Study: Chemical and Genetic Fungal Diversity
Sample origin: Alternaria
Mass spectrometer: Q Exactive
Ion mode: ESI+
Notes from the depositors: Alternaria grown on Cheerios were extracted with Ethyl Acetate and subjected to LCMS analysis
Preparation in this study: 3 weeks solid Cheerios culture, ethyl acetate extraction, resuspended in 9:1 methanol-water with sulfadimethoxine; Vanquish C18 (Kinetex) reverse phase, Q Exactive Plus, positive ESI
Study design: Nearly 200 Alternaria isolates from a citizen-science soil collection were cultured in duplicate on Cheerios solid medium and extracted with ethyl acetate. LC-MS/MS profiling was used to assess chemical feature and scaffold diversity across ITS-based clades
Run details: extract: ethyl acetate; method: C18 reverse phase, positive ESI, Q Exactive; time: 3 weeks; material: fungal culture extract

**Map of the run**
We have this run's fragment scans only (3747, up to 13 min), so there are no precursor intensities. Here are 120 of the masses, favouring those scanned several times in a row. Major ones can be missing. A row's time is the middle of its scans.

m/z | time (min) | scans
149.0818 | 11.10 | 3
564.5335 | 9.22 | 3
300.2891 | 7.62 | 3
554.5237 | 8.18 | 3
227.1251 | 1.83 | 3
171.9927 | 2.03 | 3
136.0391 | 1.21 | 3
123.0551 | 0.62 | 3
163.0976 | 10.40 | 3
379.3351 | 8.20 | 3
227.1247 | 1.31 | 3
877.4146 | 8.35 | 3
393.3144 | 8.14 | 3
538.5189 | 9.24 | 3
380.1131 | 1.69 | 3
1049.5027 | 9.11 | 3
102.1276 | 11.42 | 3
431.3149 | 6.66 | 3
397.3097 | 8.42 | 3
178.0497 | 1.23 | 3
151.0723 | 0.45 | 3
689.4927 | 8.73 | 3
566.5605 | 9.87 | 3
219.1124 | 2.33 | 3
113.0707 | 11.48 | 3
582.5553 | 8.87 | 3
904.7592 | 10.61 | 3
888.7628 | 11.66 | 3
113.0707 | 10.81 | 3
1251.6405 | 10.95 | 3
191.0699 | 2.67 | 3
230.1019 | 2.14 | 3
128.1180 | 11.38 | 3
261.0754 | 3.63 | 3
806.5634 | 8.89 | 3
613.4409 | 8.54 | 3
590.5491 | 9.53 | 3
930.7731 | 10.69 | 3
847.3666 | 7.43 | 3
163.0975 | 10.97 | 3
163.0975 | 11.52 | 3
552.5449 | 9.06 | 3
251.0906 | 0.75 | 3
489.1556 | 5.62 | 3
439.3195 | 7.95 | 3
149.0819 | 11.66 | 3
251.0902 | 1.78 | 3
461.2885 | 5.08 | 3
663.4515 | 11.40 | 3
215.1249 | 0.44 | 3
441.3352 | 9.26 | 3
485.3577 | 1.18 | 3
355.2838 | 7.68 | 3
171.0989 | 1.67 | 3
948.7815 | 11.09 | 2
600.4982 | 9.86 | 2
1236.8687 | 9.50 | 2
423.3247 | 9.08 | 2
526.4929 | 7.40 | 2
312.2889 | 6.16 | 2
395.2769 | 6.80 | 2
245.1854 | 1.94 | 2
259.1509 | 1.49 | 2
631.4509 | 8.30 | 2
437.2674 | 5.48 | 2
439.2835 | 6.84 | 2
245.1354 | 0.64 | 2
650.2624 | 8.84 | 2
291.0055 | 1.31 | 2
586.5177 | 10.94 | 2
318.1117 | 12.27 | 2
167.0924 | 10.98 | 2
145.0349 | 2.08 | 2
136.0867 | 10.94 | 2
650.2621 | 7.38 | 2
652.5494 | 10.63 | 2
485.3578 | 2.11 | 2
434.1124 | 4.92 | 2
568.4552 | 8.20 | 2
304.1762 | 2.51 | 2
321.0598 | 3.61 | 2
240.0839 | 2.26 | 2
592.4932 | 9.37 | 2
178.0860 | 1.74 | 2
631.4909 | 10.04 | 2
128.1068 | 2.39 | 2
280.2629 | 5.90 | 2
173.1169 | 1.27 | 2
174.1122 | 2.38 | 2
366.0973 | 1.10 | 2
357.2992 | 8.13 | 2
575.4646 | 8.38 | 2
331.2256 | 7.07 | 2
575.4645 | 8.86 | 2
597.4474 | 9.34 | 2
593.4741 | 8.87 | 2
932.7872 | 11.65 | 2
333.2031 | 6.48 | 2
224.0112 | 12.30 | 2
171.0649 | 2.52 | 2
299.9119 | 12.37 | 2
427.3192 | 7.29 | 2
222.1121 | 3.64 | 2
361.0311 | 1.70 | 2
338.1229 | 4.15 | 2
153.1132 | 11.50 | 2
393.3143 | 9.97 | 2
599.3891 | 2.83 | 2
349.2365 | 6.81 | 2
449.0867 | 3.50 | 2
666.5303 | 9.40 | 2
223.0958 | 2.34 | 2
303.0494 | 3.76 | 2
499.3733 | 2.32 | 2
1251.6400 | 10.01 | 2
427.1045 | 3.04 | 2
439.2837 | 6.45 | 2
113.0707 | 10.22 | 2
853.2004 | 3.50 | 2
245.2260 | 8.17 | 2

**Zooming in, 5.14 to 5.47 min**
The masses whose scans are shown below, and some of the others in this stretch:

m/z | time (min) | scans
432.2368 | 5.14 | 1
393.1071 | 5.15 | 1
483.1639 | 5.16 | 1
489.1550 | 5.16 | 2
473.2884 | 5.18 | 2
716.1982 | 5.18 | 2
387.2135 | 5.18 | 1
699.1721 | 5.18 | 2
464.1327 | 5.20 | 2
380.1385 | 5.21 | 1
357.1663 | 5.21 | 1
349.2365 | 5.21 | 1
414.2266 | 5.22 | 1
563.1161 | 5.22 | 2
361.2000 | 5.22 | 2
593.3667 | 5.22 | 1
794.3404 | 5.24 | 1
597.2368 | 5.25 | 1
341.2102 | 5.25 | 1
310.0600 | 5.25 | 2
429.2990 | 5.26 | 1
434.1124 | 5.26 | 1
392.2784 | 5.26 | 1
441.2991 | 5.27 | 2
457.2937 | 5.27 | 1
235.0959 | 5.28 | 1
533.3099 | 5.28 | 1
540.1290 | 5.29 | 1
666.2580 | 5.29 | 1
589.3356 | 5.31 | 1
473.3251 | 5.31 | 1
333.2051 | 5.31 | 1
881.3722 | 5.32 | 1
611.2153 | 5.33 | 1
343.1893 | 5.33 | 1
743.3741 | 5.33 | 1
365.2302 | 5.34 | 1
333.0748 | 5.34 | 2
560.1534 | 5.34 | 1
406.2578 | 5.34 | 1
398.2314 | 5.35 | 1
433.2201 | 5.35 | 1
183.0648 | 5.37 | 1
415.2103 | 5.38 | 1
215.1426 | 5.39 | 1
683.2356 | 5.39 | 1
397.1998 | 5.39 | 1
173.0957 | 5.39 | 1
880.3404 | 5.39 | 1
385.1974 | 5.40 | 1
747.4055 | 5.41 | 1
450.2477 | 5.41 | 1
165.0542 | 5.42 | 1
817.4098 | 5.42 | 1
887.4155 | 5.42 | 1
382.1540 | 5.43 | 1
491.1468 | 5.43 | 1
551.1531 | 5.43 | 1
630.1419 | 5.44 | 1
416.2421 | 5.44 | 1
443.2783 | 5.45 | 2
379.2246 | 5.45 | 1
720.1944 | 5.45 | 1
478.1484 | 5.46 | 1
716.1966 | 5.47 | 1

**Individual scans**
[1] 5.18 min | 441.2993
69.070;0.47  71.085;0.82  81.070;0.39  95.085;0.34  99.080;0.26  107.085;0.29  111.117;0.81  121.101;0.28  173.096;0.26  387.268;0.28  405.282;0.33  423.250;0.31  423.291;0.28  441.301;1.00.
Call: Ion formula C28H41O4+; adduct and structure open. (p = 0.93).
Assigned peaks:
  441.301 C28H41O4+ precursor
  387.268 C28H35O+ (3 H2O lost)
  173.096 C12H13O+
  111.117 C8H15+
  107.085 C8H11+
  99.080 C6H11O+
  95.085 C7H11+
  81.070 C6H9+
  71.085 C5H11+
  69.070 C5H9+

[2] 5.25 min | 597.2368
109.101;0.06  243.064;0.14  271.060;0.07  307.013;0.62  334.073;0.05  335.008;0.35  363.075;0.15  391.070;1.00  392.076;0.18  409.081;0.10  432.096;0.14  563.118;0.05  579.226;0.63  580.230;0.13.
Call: Formula candidates: C30H37N4O7S+, score 0.19. Precursor loses H2O to 579.226. By mass alone: 109.101 C8H13+.

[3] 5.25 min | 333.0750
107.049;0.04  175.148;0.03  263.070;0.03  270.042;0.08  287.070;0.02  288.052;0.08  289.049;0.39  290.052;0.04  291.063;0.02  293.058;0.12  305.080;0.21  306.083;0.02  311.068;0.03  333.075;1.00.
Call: Ion formula C20H13O5+; adduct and structure open. (p = 0.99).
Assigned peaks:
  333.075 C20H13O5+ precursor
  305.080 C19H13O4+ (CO lost)
  287.070 C19H11O3+ (CH2O2 lost)
  263.070 C17H11O3+ (C3H2O2 lost)
Possible structures for C20H12O5 [M+H]+ (probability):
  O=C1CCC(O)=c2c1c(O)cc1c3ccc(O)c4c3-c(ccc4=O)c21, p=0.22
  1,4,9-trihydroxy-1,2-dihydroperylene-3,10-dione, O=c1ccc2c3c(c4ccc(O)c5c(=O)ccc2c45)C(O)CC(O)=c13, p=0.20
  Halenaquinone, CC12CCC(=O)c3coc(c31)C(=O)c1cc3c(cc12)C(=O)C=CC3=O, p=0.07
  not listed, p=0.51

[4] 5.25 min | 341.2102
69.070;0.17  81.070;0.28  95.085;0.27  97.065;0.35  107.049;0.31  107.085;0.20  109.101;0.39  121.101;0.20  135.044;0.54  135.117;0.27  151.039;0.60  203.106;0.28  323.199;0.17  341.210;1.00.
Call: Ion formula C22H29O3+; adduct and structure open. (p = 1.00).
Assigned peaks:
  341.210 C22H29O3+ precursor
  323.199 C22H27O2+ (H2O lost)
  203.106 C13H15O2+
  151.039 C8H7O3+
  135.117 C10H15+
  135.044 C8H7O2+
  109.101 C8H13+
  107.085 C8H11+
  107.049 C7H7O+
  97.065 C6H9O+
  95.085 C7H11+
  81.070 C6H9+
  69.070 C5H9+

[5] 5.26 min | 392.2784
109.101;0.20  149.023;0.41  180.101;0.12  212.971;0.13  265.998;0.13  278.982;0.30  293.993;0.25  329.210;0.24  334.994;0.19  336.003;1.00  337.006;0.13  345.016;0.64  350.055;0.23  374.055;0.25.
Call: Ion formula C23H38NO4+; adduct and structure open. This scan alone may not settle the call.

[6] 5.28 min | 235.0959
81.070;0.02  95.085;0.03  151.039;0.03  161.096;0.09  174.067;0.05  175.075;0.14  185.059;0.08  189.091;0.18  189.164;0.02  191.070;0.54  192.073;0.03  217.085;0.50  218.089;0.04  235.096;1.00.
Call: C13H15O4+; most likely C13H14O4 as [M+H]+. No structure assigned. (p = 0.82).
Assigned peaks:
  235.096 C13H15O4+ precursor
  217.085 C13H13O3+ (H2O lost)
  191.070 C11H11O3+ (C2H4O lost)
  189.091 C12H13O2+ (CH2O2 lost)
  185.059 C12H9O2+
  175.075 C11H11O2+ (C2H4O2 lost)
  161.096 C11H13O+ (C2H2O3 lost)
  151.039 C8H7O3+ (C5H8O lost)
  95.085 C7H11+
  81.070 C6H9+

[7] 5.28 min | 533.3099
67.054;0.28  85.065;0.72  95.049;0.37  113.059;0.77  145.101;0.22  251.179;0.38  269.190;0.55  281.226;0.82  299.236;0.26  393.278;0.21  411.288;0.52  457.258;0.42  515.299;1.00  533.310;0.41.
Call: Ion formula C30H45O8+; adduct and structure open. (p = 0.99).
Assigned peaks:
  533.310 C30H45O8+ precursor
  515.299 C30H43O7+ (H2O lost)
  457.258 C27H37O6+ (C3H8O2 lost)
  411.288 C27H39O3+
  393.278 C27H37O2+
  299.236 C21H31O+
  281.226 C21H29+
  269.190 C19H25O+
  251.179 C19H23+
  145.101 C11H13+
  113.059 C6H9O2+
  95.049 C6H7O+
  85.065 C5H9O+
  67.054 C5H7+

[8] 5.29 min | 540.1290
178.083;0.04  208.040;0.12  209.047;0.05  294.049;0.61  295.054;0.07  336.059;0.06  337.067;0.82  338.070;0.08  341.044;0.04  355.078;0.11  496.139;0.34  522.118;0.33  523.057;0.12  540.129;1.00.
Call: Formula candidates: C21H31ClNO11S+, score 0.12. Precursor loses H2O to 522.118, CO2 to 496.139.

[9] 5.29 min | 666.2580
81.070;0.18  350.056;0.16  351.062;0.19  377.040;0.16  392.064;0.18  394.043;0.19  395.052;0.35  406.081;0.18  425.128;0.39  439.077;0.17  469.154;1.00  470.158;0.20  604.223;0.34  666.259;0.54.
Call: By mass alone: 81.070 C6H9+.

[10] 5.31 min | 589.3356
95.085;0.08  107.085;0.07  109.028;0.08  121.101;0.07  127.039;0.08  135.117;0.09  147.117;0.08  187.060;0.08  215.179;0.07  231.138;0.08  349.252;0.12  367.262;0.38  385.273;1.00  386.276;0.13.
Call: C33H49O9+; most likely C33H48O9 as [M+H]+. No structure assigned. (p = 0.91).
Assigned peaks:
  385.273 C25H37O3+
  367.262 C25H35O2+
  349.252 C25H33O+
  231.138 C15H19O2+
  215.179 C16H23+
  187.060 C8H11O5+
  147.117 C11H15+
  135.117 C10H15+
  127.039 C6H7O3+
  109.028 C6H5O2+
  107.085 C8H11+
  95.085 C7H11+

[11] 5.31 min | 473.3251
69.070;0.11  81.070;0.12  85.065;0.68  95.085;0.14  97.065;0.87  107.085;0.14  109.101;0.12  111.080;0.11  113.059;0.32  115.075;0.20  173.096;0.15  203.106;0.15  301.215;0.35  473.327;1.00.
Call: Ion formula C29H45O5+; adduct and structure open. (p = 0.99). Likely class: Steroids and steroid derivatives.
Assigned peaks:
  473.327 C29H45O5+ precursor
  301.215 C20H29O2+
  203.106 C13H15O2+
  173.096 C12H13O+
  115.075 C6H11O2+
  113.059 C6H9O2+
  111.080 C7H11O+
  109.101 C8H13+
  107.085 C8H11+
  97.065 C6H9O+
  95.085 C7H11+
  85.065 C5H9O+
  81.070 C6H9+
  69.070 C5H9+

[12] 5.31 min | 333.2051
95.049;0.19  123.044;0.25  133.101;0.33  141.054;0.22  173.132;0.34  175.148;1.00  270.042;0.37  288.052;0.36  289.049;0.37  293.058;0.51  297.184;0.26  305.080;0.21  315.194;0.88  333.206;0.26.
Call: C20H29O4+; most likely C20H28O4 as [M+H]+. No structure assigned. (p = 0.98).
Assigned peaks:
  333.206 C20H29O4+ precursor
  315.194 C20H27O3+ (H2O lost)
  297.184 C20H25O2+ (2 H2O lost)
  175.148 C13H19+
  173.132 C13H17+
  141.054 C7H9O3+
  133.101 C10H13+
  123.044 C7H7O2+
  95.049 C6H7O+
Possible structures for C20H28O4 [M+H]+ (probability):
  Marrubiin, CC1CC2OC(=O)C3(C)CCCC(C)(C23)C1(O)CCc1ccoc1, p=0.23
  CC1=CCCC2C1(C)C(O)CC(C)C21CC(c2ccoc2)OC1O, p=0.03
  not listed, p=0.74

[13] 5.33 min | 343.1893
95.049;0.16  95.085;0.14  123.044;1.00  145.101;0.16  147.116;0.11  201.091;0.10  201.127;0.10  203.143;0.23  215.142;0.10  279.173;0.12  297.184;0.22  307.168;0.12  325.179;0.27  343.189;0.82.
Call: Ion formula C21H27O4+; adduct and structure open. (p = 1.00). Likely class: Prenol lipids.
Assigned peaks:
  343.189 C21H27O4+ precursor
  325.179 C21H25O3+ (H2O lost)
  307.168 C21H23O2+ (2 H2O lost)
  297.184 C20H25O2+ (CH2O2 lost)
  279.173 C20H23O+ (CH2O2 + H2O lost)
  215.142 C15H19O+
  203.143 C14H19O+
  201.127 C14H17O+
  201.091 C13H13O2+
  147.116 C11H15+
  145.101 C11H13+
  123.044 C7H7O2+
  95.085 C7H11+
  95.049 C6H7O+

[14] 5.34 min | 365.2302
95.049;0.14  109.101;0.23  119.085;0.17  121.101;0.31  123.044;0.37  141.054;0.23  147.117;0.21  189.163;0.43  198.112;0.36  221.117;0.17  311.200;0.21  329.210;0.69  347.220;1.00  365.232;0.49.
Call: C21H33O5+; most likely C21H32O5 as [M+H]+. No structure assigned. (p = 0.93).
Assigned peaks:
  365.232 C21H33O5+ precursor
  347.220 C21H31O4+ (H2O lost)
  329.210 C21H29O3+ (2 H2O lost)
  311.200 C21H27O2+ (3 H2O lost)
  221.117 C13H17O3+
  189.163 C14H21+
  147.117 C11H15+
  141.054 C7H9O3+
  123.044 C7H7O2+
  119.085 C9H11+
  109.101 C8H13+
  95.049 C6H7O+

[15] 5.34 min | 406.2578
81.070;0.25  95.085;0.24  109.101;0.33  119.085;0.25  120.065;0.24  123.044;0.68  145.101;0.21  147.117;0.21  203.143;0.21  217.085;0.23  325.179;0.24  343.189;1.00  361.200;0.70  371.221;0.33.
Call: Ion formula C23H36NO5+; adduct and structure open. (p = 0.99). Likely class: Prenol lipids.
Assigned peaks:
  371.221 C23H31O4+ (H2O + NH3 lost)
  361.200 C21H29O5+ (C2H7N lost)
  343.189 C21H27O4+
  325.179 C21H25O3+
  217.085 C13H13O3+
  203.143 C14H19O+
  147.117 C11H15+
  145.101 C11H13+
  123.044 C7H7O2+
  119.085 C9H11+
  109.101 C8H13+
  95.085 C7H11+
  81.070 C6H9+

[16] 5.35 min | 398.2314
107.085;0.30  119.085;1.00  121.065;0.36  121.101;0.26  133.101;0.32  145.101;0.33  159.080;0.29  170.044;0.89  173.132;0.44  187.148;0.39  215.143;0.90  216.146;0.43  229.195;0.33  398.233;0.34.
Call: C24H32NO4+; most likely C24H31NO4 as [M+H]+. No structure assigned. (p = 0.95).
Assigned peaks:
  398.233 C24H32NO4+ precursor
  229.195 C17H25+
  215.143 C15H19O+
  187.148 C14H19+
  173.132 C13H17+
  170.044 C7H8NO4+
  159.080 C11H11O+
  145.101 C11H13+
  133.101 C10H13+
  121.065 C8H9O+
  119.085 C9H11+
  107.085 C8H11+

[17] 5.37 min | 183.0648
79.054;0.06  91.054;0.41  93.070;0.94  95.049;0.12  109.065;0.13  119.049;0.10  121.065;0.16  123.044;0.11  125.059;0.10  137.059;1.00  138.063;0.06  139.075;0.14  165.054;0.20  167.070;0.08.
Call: C9H11O4+; most likely C9H10O4 as [M+H]+. No structure assigned. (p = 0.95).
Assigned peaks:
  165.054 C9H9O3+ (H2O lost)
  139.075 C8H11O2+ (CO2 lost)
  137.059 C8H9O2+ (CH2O2 lost)
  125.059 C7H9O2+ (C2H2O2 lost)
  123.044 C7H7O2+ (C2H4O2 lost)
  121.065 C8H9O+ (CH2O3 lost)
  119.049 C8H7O+ (CH2O2 + H2O lost)
  109.065 C7H9O+ (C2H2O3 lost)
  95.049 C6H7O+ (C3H4O3 lost)
  93.070 C7H9+ (C2H2O4 lost)
  91.054 C7H7+ (C2H4O4 lost)
  79.054 C6H7+

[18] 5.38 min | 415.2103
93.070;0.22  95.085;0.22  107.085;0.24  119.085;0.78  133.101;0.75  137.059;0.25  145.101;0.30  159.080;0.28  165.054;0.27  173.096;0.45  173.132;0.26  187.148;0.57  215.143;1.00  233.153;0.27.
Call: C24H31O6+; most likely C24H30O6 as [M+H]+. No structure assigned. (p = 0.77).
Assigned peaks:
  233.153 C15H21O2+
  215.143 C15H19O+
  187.148 C14H19+
  173.132 C13H17+
  173.096 C12H13O+
  165.054 C9H9O3+
  159.080 C11H11O+
  145.101 C11H13+
  137.059 C8H9O2+
  133.101 C10H13+
  119.085 C9H11+
  107.085 C8H11+
  95.085 C7H11+
  93.070 C7H9+

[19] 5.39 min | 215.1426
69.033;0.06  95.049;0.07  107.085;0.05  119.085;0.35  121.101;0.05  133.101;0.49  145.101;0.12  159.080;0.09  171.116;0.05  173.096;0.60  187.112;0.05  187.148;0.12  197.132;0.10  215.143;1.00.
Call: Ion formula C15H19O+; adduct and structure open. (p = 1.00).
Assigned peaks:
  215.143 C15H19O+ precursor
  197.132 C15H17+ (H2O lost)
  187.148 C14H19+ (CO lost)
  187.112 C13H15O+ (C2H4 lost)
  173.096 C12H13O+ (C3H6 lost)
  171.116 C13H15+ (C2H4O lost)
  159.080 C11H11O+ (C4H8 lost)
  145.101 C11H13+ (C4H6O lost)
  133.101 C10H13+ (C5H6O lost)
  119.085 C9H11+ (C6H8O lost)
  107.085 C8H11+
  95.049 C6H7O+
  69.033 C4H5O+

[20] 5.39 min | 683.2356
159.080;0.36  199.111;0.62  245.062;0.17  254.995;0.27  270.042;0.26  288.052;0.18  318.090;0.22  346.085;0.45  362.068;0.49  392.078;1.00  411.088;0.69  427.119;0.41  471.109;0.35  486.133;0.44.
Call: No annotation.

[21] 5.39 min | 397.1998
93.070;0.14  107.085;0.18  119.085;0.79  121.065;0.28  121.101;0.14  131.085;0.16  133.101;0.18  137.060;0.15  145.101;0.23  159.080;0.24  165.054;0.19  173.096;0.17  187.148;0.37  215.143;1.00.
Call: Comes out with scan 18, and together they fit one molecule, C24H30O6, as [M+H]+ there and [M+H-H2O]+ here. So this ion is probably C24H29O5+.
Assigned peaks:
  215.143 C15H19O+
  187.148 C14H19+
  173.096 C12H13O+
  165.054 C9H9O3+
  159.080 C11H11O+
  145.101 C11H13+
  137.060 C8H9O2+
  133.101 C10H13+
  131.085 C10H11+
  121.065 C8H9O+
  119.085 C9H11+
  107.085 C8H11+
  93.070 C7H9+

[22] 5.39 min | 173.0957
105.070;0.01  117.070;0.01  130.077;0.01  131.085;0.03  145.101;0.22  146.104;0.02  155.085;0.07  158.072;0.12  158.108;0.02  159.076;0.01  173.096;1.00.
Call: Ion formula C12H13O+; adduct and structure open. (p = 0.99).
Assigned peaks:
  173.096 C12H13O+ precursor
  158.072 C11H10O+•
  155.085 C12H11+ (H2O lost)
  145.101 C11H13+ (CO lost)
  131.085 C10H11+ (C2H2O lost)

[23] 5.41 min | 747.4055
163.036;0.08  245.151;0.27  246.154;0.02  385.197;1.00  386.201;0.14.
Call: Ion formula C42H60NaO10+; adduct and structure open. (p = 0.97). Likely class: Naphthopyrans.
Assigned peaks:
  385.197 C21H30NaO5+
  245.151 C14H22NaO2+
  163.036 C7H8NaO3+

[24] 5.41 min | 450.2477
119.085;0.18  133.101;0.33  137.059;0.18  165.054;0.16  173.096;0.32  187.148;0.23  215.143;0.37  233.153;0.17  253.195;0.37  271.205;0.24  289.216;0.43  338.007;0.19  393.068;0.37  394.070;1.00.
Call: Ion formula probably C24H36NO7+. (p = 0.59).
Assigned peaks:
  289.216 C19H29O2+
  271.205 C19H27O+
  253.195 C19H25+
  233.153 C15H21O2+
  215.143 C15H19O+
  187.148 C14H19+
  173.096 C12H13O+
  165.054 C9H9O3+
  137.059 C8H9O2+
  133.101 C10H13+
  119.085 C9H11+

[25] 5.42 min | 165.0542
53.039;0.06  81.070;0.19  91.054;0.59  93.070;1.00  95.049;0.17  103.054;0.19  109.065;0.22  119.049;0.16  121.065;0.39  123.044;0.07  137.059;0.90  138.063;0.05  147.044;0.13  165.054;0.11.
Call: Elutes with scan 17, and the two masses fit one molecule, C9H10O4, as [M+H]+ there and [M+H-H2O]+ here. That would make the ion C9H9O3+.
Assigned peaks:
  165.054 C9H9O3+ precursor
  147.044 C9H7O2+ (H2O lost)
  137.059 C8H9O2+ (CO lost)
  121.065 C8H9O+ (CO2 lost)
  119.049 C8H7O+ (CH2O2 lost)
  109.065 C7H9O+ (C2O2 lost)
  103.054 C8H7+ (CH2O3 lost)
  93.070 C7H9+ (C2O3 lost)
  91.054 C7H7+ (C2H2O3 lost)

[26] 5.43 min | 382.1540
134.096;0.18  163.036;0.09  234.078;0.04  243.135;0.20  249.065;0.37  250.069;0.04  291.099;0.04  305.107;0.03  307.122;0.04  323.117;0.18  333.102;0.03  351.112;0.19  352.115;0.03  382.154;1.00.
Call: Likely Benzomalvin-A, CN1C(=O)c2ccccc2-n2c(nc3ccccc3c2=O)C1Cc1ccccc1 (C24H19N3O2, [M+H]+). (p = 0.84). Likely class: Pyrimidodiazepines.
Assigned peaks:
  382.154 C24H20N3O2+ precursor
  351.112 C23H15N2O2+ (CH5N lost)
  333.102 C23H13N2O+
  323.117 C22H15N2O+ (C2H5NO lost)
  307.122 C22H15N2+ (C2H5NO2 lost)
  305.107 C22H13N2+ (C2H7NO2 lost)
  291.099 C17H13N3O2+•
  249.065 C15H9N2O2+
  234.078 C15H10N2O+•
  134.096 C9H12N+
Possible structures for C24H19N3O2 [M+H]+ (probability):
  Benzomalvin-A, CN1C(=O)c2ccccc2-n2c(nc3ccccc3c2=O)C1Cc1ccccc1, p=0.84
  not listed, p=0.16

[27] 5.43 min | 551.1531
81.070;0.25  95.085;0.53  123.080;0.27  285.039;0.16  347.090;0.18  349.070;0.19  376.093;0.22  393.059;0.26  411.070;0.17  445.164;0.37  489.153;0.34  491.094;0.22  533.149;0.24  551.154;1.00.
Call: Ion formula C29H27O11+; adduct and structure open. (p = 0.94).
Assigned peaks:
  551.154 C29H27O11+ precursor
  489.153 C28H25O8+ (CH2O3 lost)
  445.164 C27H25O6+
  411.070 C21H15O9+
  393.059 C21H13O8+
  376.093 C22H16O6+•
  349.070 C20H13O6+
  347.090 C21H15O5+
  285.039 C15H9O6+
  123.080 C8H11O+
  95.085 C7H11+
  81.070 C6H9+

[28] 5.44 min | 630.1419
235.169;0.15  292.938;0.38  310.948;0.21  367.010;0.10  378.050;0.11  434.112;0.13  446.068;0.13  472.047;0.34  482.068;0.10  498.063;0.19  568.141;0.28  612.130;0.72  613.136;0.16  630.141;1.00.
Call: Formula candidates: C27H29NNaO15+, score 0.80. If right, neutral C27H29NO15, [M+Na]+. If C27H29NNaO15+: fragments: 612.130 C27H27NNaO14+, 568.141 C26H27NNaO12+, 498.063 C21H17NNaO12+, 482.068 C21H17NNaO11+, 472.047 C19H15NNaO12+, 446.068 C18H17NNaO11+, 378.050 C9H16NO15+, 367.010 C9H12NaO14+, 235.169 C15H23O2+. Precursor loses H2O to 612.130.

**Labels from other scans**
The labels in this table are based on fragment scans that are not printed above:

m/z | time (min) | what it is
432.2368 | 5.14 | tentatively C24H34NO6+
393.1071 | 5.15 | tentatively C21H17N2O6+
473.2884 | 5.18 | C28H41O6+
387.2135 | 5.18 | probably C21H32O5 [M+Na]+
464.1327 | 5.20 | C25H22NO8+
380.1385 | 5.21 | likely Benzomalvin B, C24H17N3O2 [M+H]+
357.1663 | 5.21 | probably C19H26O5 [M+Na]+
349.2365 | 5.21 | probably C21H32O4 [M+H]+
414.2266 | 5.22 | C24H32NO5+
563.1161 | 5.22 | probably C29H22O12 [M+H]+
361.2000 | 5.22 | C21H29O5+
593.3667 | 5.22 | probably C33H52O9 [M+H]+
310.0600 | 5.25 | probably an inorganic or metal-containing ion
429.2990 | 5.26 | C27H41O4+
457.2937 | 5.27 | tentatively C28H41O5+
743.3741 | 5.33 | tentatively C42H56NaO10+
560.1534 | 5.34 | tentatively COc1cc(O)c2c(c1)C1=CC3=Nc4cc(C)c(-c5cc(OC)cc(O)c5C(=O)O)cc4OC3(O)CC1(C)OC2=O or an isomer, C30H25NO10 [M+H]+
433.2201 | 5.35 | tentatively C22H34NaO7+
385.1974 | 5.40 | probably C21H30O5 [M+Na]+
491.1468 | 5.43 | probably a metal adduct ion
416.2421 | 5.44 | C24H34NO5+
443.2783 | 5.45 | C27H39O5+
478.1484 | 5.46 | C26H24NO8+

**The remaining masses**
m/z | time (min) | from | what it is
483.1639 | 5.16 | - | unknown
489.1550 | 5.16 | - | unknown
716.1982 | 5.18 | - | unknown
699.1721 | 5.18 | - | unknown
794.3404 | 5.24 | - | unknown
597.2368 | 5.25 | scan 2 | unknown
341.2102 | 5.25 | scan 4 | C22H29O3+
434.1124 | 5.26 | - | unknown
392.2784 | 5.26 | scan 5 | probably C23H38NO4+
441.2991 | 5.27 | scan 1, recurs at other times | C28H41O4+ (perhaps background, or a peak's tail)
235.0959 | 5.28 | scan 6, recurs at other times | probably C13H14O4 [M+H]+ (perhaps background, or a peak's tail)
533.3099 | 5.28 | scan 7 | C30H45O8+
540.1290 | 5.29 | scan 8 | unknown
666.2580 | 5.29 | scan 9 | unknown
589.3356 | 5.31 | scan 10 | probably C33H48O9 [M+H]+
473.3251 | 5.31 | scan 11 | C29H45O5+
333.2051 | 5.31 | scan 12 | probably C20H28O4 [M+H]+
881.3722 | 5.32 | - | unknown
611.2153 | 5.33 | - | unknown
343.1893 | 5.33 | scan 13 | C21H27O4+
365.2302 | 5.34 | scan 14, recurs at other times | probably C21H32O5 [M+H]+ (perhaps background, or a peak's tail)
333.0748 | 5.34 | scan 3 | C20H13O5+
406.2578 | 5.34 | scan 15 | C23H36NO5+
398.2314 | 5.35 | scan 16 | probably C24H31NO4 [M+H]+
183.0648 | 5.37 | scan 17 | probably C9H10O4 [M+H]+
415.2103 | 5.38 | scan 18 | probably C24H30O6 [M+H]+
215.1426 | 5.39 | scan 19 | C15H19O+
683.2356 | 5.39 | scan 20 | unknown
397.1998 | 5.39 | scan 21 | tentatively C24H29O5+
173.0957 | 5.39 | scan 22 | C12H13O+
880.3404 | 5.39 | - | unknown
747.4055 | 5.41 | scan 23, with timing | probably [2M+Na]+ of the molecule that gives 385.1974 (C21H30O5)
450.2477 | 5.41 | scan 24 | tentatively C24H36NO7+
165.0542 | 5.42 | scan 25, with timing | probably [M+H-H2O]+ of the molecule that gives 183.0648 (C9H10O4)
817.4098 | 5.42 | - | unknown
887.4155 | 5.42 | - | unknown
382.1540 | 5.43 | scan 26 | likely Benzomalvin-A, C24H19N3O2 [M+H]+
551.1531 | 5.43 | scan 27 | C29H27O11+
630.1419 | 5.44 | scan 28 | unknown
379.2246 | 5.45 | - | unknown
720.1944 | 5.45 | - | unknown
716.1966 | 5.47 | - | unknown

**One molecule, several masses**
- At 5.37 min, 2 masses probably come from one molecule, C9H10O4: 183.0648 [M+H]+ and 165.0542 [M+H-H2O]+.
- At 5.40 min, 2 masses probably come from one molecule, C21H30O5: 385.1974 [M+Na]+ and 747.4055 [2M+Na]+.